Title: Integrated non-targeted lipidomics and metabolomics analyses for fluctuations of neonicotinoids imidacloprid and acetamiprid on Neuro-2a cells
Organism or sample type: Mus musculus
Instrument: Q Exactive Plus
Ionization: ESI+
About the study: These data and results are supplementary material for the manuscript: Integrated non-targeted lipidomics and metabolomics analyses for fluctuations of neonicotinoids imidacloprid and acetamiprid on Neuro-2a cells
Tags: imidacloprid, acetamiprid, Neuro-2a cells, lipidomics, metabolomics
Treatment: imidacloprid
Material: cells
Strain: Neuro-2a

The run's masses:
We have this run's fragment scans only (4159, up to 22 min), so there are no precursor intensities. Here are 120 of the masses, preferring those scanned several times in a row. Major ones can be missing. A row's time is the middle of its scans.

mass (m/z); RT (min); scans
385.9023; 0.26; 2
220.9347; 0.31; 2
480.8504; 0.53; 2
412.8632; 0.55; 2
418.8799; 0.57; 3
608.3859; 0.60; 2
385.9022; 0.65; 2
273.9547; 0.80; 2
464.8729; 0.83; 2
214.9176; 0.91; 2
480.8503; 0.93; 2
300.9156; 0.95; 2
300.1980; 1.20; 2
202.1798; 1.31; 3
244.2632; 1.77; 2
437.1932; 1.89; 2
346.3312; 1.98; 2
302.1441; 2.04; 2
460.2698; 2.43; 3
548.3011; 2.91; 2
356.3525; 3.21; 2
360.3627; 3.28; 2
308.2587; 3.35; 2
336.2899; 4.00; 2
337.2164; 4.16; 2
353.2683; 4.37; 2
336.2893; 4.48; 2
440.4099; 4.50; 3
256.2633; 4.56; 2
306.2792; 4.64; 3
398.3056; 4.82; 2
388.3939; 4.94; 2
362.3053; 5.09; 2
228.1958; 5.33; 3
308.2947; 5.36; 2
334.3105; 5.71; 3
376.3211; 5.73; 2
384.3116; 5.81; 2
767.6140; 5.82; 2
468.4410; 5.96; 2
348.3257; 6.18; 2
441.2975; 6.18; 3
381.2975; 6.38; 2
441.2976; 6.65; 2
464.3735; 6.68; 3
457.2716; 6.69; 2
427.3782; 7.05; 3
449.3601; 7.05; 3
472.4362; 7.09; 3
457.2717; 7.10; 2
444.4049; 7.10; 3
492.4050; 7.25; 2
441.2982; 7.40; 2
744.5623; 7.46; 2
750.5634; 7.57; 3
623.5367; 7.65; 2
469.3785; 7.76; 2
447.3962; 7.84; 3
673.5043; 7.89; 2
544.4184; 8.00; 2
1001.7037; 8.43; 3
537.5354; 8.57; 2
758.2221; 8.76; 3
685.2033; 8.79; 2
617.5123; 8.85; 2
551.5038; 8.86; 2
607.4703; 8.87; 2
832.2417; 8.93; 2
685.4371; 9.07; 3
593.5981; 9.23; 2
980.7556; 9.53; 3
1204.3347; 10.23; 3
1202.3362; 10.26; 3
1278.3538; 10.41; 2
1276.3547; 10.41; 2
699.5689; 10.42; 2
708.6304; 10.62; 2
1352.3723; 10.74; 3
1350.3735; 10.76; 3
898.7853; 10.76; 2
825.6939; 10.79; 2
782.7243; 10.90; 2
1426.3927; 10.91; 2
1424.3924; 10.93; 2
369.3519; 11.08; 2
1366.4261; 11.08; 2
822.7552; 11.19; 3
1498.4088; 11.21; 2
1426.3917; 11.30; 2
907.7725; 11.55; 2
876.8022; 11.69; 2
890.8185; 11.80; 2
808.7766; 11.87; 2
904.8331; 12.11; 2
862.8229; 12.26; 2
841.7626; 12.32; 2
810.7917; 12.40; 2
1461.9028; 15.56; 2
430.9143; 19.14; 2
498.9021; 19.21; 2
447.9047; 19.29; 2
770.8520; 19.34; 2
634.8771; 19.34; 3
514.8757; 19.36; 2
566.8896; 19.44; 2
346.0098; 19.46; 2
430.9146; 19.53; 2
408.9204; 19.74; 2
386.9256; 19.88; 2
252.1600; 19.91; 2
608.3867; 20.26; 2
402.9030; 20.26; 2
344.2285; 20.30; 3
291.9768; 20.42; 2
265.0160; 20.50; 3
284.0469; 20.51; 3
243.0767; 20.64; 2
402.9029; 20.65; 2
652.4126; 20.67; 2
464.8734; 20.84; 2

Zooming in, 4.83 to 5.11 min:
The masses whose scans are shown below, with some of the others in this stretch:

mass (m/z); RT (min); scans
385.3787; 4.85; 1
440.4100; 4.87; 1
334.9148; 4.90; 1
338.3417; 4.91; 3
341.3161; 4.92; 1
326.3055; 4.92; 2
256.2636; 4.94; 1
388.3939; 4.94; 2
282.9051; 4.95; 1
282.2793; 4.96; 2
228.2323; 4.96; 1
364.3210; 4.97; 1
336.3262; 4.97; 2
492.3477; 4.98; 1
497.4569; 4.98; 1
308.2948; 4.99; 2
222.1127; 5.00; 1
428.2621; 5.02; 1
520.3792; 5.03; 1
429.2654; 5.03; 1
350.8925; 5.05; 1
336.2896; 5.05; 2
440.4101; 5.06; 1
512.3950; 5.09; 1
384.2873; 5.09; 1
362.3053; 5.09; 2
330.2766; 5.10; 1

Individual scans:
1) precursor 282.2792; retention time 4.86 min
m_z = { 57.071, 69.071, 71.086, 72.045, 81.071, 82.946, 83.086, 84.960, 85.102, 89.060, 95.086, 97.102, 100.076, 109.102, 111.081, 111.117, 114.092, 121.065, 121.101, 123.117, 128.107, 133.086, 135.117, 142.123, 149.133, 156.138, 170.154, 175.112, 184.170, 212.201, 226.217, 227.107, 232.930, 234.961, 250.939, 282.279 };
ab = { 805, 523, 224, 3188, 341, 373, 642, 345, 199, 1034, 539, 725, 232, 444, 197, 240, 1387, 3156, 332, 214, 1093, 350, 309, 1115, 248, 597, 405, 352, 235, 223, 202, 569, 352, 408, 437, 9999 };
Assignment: A weak lead: FA 16:1 amide of dimethylamine, C18H35NO, [M+H]+. (p = 0.57).
Annotated peaks:
- 282.279 precursor
- 226.217 C14H28NO+ (C4H8 lost)
- 212.201 C13H26NO+ (C5H10 lost)
- 184.170 C11H22NO+ (C7H14 lost)
- 170.154 C10H20NO+
- 156.138 C9H18NO+
- 149.133 C11H17+
- 142.123 C8H16NO+
- 135.117 C10H15+
- 128.107 C7H14NO+
- 121.101 C9H13+
- 114.092 C6H12NO+
- 111.117 C8H15+
- 111.081 C7H11O+
- 109.102 C8H13+
- 100.076 C5H10NO+
- 97.102 C7H13+
- 95.086 C7H11+
- 85.102 C6H13+
- 83.086 C6H11+
- 81.071 C6H9+
- 72.045 C3H6NO+
- 71.086 C5H11+
- 69.071 C5H9+
- 57.071 C4H9+

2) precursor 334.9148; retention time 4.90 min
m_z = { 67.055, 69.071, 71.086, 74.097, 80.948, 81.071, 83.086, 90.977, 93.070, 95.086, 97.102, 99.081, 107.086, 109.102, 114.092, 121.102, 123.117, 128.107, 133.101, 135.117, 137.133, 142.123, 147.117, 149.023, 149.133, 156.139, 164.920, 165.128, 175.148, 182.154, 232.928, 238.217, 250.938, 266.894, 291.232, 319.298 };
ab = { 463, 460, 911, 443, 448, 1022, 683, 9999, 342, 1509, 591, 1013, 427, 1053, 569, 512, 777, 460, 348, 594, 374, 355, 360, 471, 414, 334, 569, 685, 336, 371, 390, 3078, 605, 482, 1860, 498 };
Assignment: Small ions: 121.102 C9H13+, 114.092 C6H12NO+, 109.102 C8H13+, 99.081 C6H11O+, 97.102 C7H13+, 95.086 C7H11+, 83.086 C6H11+, 81.071 C6H9+, 71.086 C5H11+. No formula scored well. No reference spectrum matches.

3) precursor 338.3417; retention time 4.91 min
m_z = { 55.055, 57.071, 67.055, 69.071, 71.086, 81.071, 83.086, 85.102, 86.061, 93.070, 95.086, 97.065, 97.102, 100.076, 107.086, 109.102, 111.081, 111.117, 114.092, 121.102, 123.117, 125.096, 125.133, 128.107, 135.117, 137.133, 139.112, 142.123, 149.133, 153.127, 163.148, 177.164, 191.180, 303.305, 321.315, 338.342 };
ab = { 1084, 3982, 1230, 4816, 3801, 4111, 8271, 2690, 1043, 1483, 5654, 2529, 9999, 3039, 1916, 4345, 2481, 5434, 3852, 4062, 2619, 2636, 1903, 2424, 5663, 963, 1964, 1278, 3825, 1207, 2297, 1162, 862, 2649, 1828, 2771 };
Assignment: [M+H]+ of FA 22:1 amide, C22H43NO; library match, given at the level the spectrum supports. (fatty acid amide).
Annotated peaks:
- 338.342 precursor
- 321.315 C22H41O+ (NH3 lost)
- 303.305 C22H39+ (H2O + NH3 lost)
- 177.164 C13H21+
- 163.148 C12H19+
- 153.127 C10H17O+
- 149.133 C11H17+
- 142.123 C8H16NO+
- 139.112 C9H15O+
- 137.133 C10H17+
- 135.117 C10H15+
- 128.107 C7H14NO+
- 125.133 C9H17+
- 125.096 C8H13O+
- 121.102 C9H13+
- 114.092 C6H12NO+
- 111.117 C8H15+
- 111.081 C7H11O+
- 109.102 C8H13+
- 107.086 C8H11+
- 100.076 C5H10NO+
- 97.102 C7H13+
- 97.065 C6H9O+
- 95.086 C7H11+
- 93.070 C7H9+
- 86.061 C4H8NO+
- 85.102 C6H13+
- 83.086 C6H11+
- 81.071 C6H9+
- 71.086 C5H11+
- 69.071 C5H9+
- 67.055 C5H7+
- 57.071 C4H9+

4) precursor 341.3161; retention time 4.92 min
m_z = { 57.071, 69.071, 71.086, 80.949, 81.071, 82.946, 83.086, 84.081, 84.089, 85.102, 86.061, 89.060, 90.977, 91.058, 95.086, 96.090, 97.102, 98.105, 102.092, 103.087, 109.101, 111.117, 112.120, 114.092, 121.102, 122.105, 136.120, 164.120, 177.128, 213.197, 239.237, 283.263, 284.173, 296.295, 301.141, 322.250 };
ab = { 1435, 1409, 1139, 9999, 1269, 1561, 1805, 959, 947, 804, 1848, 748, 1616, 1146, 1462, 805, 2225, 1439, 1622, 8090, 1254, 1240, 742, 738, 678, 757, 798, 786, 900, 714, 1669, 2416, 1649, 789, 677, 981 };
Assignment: Small ions: 121.102 C9H13+, 114.092 C6H12NO+, 111.117 C8H15+, 109.101 C8H13+, 103.087 C4H11N2O+, 102.092 C5H12NO+, 97.102 C7H13+, 95.086 C7H11+, 89.060 C4H9O2+, 86.061 C4H8NO+, 85.102 C6H13+, 84.081 C5H10N+, 83.086 C6H11+, 81.071 C6H9+, 71.086 C5H11+, 69.071 C5H9+, 57.071 C4H9+. No formula scored well. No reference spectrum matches.

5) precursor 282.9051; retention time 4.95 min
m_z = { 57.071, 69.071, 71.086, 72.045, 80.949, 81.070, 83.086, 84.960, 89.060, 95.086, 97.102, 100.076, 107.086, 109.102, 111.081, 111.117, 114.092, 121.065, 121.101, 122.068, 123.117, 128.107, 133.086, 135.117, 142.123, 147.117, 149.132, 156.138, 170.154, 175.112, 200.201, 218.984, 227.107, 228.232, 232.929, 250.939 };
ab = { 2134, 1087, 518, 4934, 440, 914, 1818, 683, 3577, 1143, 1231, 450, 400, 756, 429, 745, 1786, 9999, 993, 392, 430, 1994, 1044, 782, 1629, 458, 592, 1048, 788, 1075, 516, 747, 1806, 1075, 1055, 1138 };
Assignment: Small ions: 81.070 C6H9+, 72.045 C3H6NO+, 71.086 C5H11+, 69.071 C5H9+, 57.071 C4H9+. No formula scored well. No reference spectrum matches.

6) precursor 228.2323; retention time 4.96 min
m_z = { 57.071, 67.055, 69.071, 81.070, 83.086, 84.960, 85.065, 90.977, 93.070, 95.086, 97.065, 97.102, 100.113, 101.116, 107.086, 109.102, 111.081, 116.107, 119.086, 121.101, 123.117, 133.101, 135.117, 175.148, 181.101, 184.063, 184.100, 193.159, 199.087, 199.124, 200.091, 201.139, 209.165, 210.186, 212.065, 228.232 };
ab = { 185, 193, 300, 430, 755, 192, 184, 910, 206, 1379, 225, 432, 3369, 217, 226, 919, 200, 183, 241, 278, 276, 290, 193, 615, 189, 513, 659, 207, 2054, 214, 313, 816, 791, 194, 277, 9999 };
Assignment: Best ion formula, uncertain: C14H30NO+. The call may need more than this one scan. (p = 0.81).
Annotated peaks:
- 228.232 precursor
- 121.101 C9H13+
- 116.107 C6H14NO+
- 111.081 C7H11O+
- 109.102 C8H13+
- 107.086 C8H11+
- 100.113 C6H14N+
- 97.102 C7H13+
- 97.065 C6H9O+
- 95.086 C7H11+
- 93.070 C7H9+
- 85.065 C5H9O+
- 83.086 C6H11+
- 81.070 C6H9+
- 69.071 C5H9+
- 67.055 C5H7+
- 57.071 C4H9+

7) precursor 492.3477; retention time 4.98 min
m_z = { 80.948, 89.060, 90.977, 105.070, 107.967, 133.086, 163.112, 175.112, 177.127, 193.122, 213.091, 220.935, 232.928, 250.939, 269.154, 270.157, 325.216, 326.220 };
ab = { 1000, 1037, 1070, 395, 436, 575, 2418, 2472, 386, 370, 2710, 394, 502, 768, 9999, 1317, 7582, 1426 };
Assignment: Likely formula C32H42O3 ([M+NH4]+, ion C32H46NO3+). (p = 0.83).
Structure candidates for C32H42O3 [M+NH4]+, most likely first:
- 1-[1,1-bis(4-butoxyphenyl)ethyl]-4-butoxybenzene, CCCCOc1ccc(C(C)(c2ccc(OCCCC)cc2)c2ccc(OCCCC)cc2)cc1: 0.07
- CC(C)(C)c1ccc(O)c(Cc2cc(C(C)(C)C)cc(Cc3cc(C(C)(C)C)ccc3O)c2O)c1: 0.05
- none of these: 0.88
Annotated peaks:
- 325.216 C22H29O2+
- 269.154 C18H21O2+
- 213.091 C14H13O2+
- 175.112 C12H15O+
- 163.112 C11H15O+

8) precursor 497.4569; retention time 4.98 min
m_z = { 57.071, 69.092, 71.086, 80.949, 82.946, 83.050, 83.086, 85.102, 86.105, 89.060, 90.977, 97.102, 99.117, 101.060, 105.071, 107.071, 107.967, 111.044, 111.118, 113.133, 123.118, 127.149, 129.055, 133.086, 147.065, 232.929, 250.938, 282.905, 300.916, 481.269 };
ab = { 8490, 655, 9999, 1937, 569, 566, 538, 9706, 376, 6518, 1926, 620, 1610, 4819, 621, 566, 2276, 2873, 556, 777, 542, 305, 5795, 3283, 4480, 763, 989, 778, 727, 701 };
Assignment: Small ions: 133.086 C6H13O3+, 129.055 C6H9O3+, 113.133 C8H17+, 111.118 C8H15+, 111.044 C6H7O2+, 107.071 C4H11O3+, 105.071 C8H9+, 101.060 C5H9O2+, 99.117 C7H15+, 97.102 C7H13+, 89.060 C4H9O2+, 85.102 C6H13+, 83.086 C6H11+, 83.050 C5H7O+, 71.086 C5H11+, 57.071 C4H9+. No formula scored well. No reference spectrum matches.

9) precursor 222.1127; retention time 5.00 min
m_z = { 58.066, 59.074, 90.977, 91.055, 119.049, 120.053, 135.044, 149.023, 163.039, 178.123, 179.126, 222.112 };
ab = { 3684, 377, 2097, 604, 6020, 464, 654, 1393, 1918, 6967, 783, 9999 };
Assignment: Composition C12H16NO3+; not identified further. (p = 1.00).
Structure candidates for C12H16NO3 [M]+, most likely first:
- C[N+](C)(C)CC(=O)c1ccc(C(=O)O)cc1 (in silico): 0.09
- C[N+](C)(C)C(C(=O)O)C(=O)c1ccccc1 (in silico): 0.07
- none of these: 0.84
Annotated peaks:
- 222.112 precursor
- 178.123 C11H16NO+ (CO2 lost)
- 163.039 C9H7O3+ (C3H9N lost)
- 149.023 C8H5O3+ (C4H11N lost)
- 135.044 C8H7O2+ (C4H9NO lost)
- 119.049 C8H7O+
- 91.055 C7H7+
- 58.066 C3H8N+

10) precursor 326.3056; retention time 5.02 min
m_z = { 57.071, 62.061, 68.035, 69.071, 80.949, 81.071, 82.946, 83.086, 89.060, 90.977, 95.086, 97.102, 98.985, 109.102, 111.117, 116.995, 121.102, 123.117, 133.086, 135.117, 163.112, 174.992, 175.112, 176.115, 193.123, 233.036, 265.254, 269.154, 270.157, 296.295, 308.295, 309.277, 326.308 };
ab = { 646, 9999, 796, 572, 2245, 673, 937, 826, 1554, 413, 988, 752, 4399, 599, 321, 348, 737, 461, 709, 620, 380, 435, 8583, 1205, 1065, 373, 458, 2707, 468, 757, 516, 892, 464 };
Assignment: Level 3: NAE 18:1 | C20H39NO2 | [M+H]+.
Annotated peaks:
- 326.308 precursor
- 308.295 C20H38NO+ (H2O lost)
- 296.295 C19H38NO+ (CH2O lost)
- 265.254 C18H33O+ (C2H7NO lost)
- 135.117 C10H15+
- 121.102 C9H13+
- 109.102 C8H13+
- 97.102 C7H13+
- 95.086 C7H11+
- 83.086 C6H11+
- 81.071 C6H9+
- 69.071 C5H9+
- 62.061 C2H8NO+
- 57.071 C4H9+

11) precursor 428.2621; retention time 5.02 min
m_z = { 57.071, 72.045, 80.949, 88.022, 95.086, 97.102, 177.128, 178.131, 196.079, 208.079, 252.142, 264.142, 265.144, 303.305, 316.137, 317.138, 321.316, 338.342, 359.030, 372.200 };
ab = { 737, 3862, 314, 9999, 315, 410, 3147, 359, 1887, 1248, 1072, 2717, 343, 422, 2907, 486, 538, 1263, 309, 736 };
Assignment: Likely formula C26H37NO2S ([M+H]+, ion C26H38NO2S+). (p = 0.80). Likely class: Benzene and substituted derivatives.
Structure candidates for C26H37NO2S [M+H]+, most likely first:
- Cc1cc(Cc2cc(C)cc(C(C)(C)C)c2OC(=S)N(C)C)c(O)c(C(C)(C)C)c1 (in silico): 0.19
- none of these: 0.81
Annotated peaks:
- 372.200 C22H30NO2S+ (C4H8 lost)
- 316.137 C18H22NO2S+
- 264.142 C15H22NOS+
- 252.142 C14H22NOS+
- 208.079 C11H14NOS+
- 196.079 C10H14NOS+
- 177.128 C12H17O+
- 97.102 C7H13+
- 88.022 C3H6NS+
- 72.045 C3H6NO+
- 57.071 C4H9+

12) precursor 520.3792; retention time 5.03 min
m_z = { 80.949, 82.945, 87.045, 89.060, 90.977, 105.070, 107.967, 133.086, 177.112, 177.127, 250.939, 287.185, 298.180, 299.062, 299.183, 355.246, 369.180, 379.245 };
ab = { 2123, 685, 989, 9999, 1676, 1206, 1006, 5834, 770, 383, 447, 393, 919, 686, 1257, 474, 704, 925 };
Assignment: Small ions: 105.070 C8H9+, 89.060 C4H9O2+, 87.045 C4H7O2+. No formula scored well. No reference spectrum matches.

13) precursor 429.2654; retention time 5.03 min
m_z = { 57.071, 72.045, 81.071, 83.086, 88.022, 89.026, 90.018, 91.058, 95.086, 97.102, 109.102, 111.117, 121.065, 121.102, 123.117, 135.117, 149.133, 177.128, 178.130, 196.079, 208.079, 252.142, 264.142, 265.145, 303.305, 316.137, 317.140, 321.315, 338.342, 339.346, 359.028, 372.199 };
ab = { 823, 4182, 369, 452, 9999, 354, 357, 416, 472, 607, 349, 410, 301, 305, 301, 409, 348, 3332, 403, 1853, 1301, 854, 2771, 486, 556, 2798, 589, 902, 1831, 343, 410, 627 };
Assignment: Likely formula C26H37NO2S ([M+H]+, ion C26H38NO2S+). What was isolated is the M+1 isotope of that ion. (p = 0.72)

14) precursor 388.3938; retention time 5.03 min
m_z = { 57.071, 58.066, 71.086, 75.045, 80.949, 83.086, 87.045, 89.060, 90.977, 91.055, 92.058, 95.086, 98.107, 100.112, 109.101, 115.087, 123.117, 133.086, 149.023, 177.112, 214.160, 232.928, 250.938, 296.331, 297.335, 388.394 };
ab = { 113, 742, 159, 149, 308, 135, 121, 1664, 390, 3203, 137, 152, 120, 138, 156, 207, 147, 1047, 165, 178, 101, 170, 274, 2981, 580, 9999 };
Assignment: Likely N-Benzyldimethylstearyl ammonium, CCCCCCCCCCCCCCCCCC[N+](C)(C)Cc1ccccc1 or a close isomer (C27H50N, [M]+). (p = 0.84). Likely class: Benzene and substituted derivatives.
Annotated peaks:
- 388.394 precursor
- 296.331 C20H42N+ (C7H8 lost)
- 109.101 C8H13+
- 100.112 C6H14N+
- 95.086 C7H11+
- 91.055 C7H7+
- 83.086 C6H11+
- 71.086 C5H11+
- 58.066 C3H8N+

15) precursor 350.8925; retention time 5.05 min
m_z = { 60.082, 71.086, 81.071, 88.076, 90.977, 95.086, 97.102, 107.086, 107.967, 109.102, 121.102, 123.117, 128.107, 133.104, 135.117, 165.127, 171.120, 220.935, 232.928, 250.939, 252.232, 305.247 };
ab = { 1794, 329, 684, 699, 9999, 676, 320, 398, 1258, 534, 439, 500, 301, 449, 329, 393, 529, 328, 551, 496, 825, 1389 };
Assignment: Likely inorganic or metal-containing ion. A better scan would help confirm this. (p = 0.78)

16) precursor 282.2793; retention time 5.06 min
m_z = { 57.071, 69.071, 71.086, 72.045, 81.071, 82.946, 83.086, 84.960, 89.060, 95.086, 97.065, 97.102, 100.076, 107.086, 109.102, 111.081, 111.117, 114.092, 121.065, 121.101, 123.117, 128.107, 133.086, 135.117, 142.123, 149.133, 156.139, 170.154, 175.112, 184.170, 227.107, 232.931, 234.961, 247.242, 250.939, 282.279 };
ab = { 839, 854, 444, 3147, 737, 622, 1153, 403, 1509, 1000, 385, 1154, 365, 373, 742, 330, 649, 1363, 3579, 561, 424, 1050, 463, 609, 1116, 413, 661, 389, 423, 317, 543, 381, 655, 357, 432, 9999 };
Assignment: Composition C18H36NO+; not identified further. (p = 0.92).
Annotated peaks:
- 282.279 precursor
- 247.242 C18H31+ (H2O + NH3 lost)
- 184.170 C11H22NO+ (C7H14 lost)
- 170.154 C10H20NO+
- 156.139 C9H18NO+
- 149.133 C11H17+
- 142.123 C8H16NO+
- 135.117 C10H15+
- 128.107 C7H14NO+
- 121.101 C9H13+
- 114.092 C6H12NO+
- 111.117 C8H15+
- 111.081 C7H11O+
- 109.102 C8H13+
- 107.086 C8H11+
- 100.076 C5H10NO+
- 97.102 C7H13+
- 97.065 C6H9O+
- 95.086 C7H11+
- 83.086 C6H11+
- 81.071 C6H9+
- 72.045 C3H6NO+
- 71.086 C5H11+
- 69.071 C5H9+
- 57.071 C4H9+

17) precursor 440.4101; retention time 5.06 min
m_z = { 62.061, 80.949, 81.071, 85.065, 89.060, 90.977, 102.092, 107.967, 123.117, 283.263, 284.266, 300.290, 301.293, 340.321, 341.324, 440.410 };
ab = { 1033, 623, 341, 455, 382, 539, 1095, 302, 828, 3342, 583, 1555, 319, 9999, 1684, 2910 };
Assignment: Likely formula C27H53NO3 ([M+H]+, ion C27H54NO3+). (p = 0.96). Likely class: Fatty Acyls.
Structure candidates for C27H53NO3 [M+H]+, most likely first:
- CCCCCCCCCCCCCCCC(=O)OCCN1C(C)(C)CC(O)CC1(C)C (in silico): 0.20
- none of these: 0.80
Annotated peaks:
- 440.410 precursor
- 340.321 C21H42NO2+
- 300.290 C18H38NO2+
- 283.263 C18H35O2+
- 102.092 C5H12NO+
- 85.065 C5H9O+
- 62.061 C2H8NO+

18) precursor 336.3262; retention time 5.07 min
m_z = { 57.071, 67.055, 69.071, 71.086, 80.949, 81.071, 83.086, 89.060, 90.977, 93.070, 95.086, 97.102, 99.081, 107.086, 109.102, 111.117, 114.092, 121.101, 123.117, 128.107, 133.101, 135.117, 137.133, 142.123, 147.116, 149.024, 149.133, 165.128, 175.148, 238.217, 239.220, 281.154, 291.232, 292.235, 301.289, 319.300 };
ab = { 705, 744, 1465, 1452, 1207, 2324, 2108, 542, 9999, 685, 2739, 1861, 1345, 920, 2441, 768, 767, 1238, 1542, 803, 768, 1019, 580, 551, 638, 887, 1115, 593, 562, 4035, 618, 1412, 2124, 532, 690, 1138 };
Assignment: Best ion formula, uncertain: C22H42NO+. (p = 0.72).
Annotated peaks:
- 319.300 C22H39O+ (NH3 lost)
- 301.289 C22H37+ (H2O + NH3 lost)
- 238.217 C15H28NO+ (C7H14 lost)
- 175.148 C13H19+
- 165.128 C11H17O+
- 149.133 C11H17+
- 147.116 C11H15+
- 142.123 C8H16NO+
- 137.133 C10H17+
- 135.117 C10H15+
- 133.101 C10H13+
- 128.107 C7H14NO+
- 121.101 C9H13+
- 114.092 C6H12NO+
- 111.117 C8H15+
- 109.102 C8H13+
- 107.086 C8H11+
- 99.081 C6H11O+
- 97.102 C7H13+
- 95.086 C7H11+
- 93.070 C7H9+
- 83.086 C6H11+
- 81.071 C6H9+
- 71.086 C5H11+
- 69.071 C5H9+
- 67.055 C5H7+
- 57.071 C4H9+

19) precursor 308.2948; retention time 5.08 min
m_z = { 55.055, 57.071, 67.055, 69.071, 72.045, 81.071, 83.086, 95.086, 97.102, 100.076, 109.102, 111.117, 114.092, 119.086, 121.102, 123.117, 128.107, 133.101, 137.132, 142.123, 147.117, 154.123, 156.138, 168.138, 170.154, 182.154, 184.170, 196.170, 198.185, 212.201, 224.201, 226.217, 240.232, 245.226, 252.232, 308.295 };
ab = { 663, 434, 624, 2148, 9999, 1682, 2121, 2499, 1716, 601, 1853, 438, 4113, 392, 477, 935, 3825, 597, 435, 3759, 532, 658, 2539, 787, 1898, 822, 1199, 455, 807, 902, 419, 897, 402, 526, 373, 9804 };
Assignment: Appears at about the same time as scan 10, and together they fit one molecule, C20H39NO2, as [M+H]+ there and [M+H-H2O]+ here. From this scan alone: A weak lead: FA 18:2 amide of dimethylamine, C20H37NO, [M+H]+. (p = 0.61).
Annotated peaks:
- 308.295 precursor
- 245.226 C18H29+
- 240.232 C15H30NO+ (C5H8 lost)
- 226.217 C14H28NO+ (C6H10 lost)
- 224.201 C14H26NO+ (C6H12 lost)
- 212.201 C13H26NO+ (C7H12 lost)
- 198.185 C12H24NO+
- 196.170 C12H22NO+
- 184.170 C11H22NO+
- 182.154 C11H20NO+
- 170.154 C10H20NO+
- 168.138 C10H18NO+
- 156.138 C9H18NO+
- 154.123 C9H16NO+
- 147.117 C11H15+
- 142.123 C8H16NO+
- 137.132 C10H17+
- 133.101 C10H13+
- 128.107 C7H14NO+
- 121.102 C9H13+
- 114.092 C6H12NO+
- 111.117 C8H15+
- 109.102 C8H13+
- 100.076 C5H10NO+
- 97.102 C7H13+
- 95.086 C7H11+
- 83.086 C6H11+
- 81.071 C6H9+
- 72.045 C3H6NO+
- 69.071 C5H9+
- 67.055 C5H7+
- 57.071 C4H9+
- 55.055 C4H7+

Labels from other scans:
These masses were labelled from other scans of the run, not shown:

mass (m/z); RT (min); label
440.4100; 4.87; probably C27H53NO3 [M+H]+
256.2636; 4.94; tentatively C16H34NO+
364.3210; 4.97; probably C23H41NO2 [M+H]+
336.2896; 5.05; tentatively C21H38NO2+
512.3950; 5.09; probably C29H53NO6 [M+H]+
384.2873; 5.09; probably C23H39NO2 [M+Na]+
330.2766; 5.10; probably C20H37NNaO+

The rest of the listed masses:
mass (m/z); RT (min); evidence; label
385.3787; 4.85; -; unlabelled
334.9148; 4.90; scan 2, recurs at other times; unlabelled (perhaps background, or a peak's tail)
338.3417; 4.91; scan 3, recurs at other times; putatively FA 22:1 amide, C22H43NO [M+H]+, usually a lab contaminant (perhaps background, or a peak's tail)
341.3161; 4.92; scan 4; unlabelled
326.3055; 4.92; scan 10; NAE 18:1, C20H39NO2 [M+H]+
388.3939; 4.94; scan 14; likely N-Benzyldimethylstearyl ammonium or an isomer, C27H50N [M]+, usually a lab contaminant
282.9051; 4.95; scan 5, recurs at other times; unlabelled (perhaps background, or a peak's tail)
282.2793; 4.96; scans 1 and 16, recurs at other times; tentatively FA 16:1 amide of dimethylamine, C18H35NO [M+H]+ (perhaps background, or a peak's tail)
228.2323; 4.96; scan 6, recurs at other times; tentatively C14H30NO+ (perhaps background, or a peak's tail)
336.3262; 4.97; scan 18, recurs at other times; tentatively C22H42NO+ (perhaps background, or a peak's tail)
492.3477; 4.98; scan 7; probably C32H42O3 [M+NH4]+
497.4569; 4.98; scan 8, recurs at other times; unlabelled (perhaps background, or a peak's tail)
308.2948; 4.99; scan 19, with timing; tentatively FA 18:2 amide of dimethylamine, C20H37NO [M+H]+, though it may just be [M+H-H2O]+ of the molecule that gives 326.3055 (NAE 18:1)
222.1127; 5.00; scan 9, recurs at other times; C12H16NO3+ (perhaps background, or a peak's tail)
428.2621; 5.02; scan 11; probably C26H37NO2S [M+H]+
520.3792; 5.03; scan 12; unlabelled
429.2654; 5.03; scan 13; perhaps an isotope peak of C26H38NO2S+
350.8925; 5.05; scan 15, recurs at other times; probably an inorganic or metal-containing ion (perhaps background, or a peak's tail)
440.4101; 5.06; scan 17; probably C27H53NO3 [M+H]+
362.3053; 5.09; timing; probably [M+H]+ of the molecule that gives 384.2873 (C23H39NO2)

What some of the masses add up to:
- At 5.09 min, 2 masses probably come from one molecule, C23H39NO2: 384.2873 [M+Na]+ and 362.3053 [M+H]+.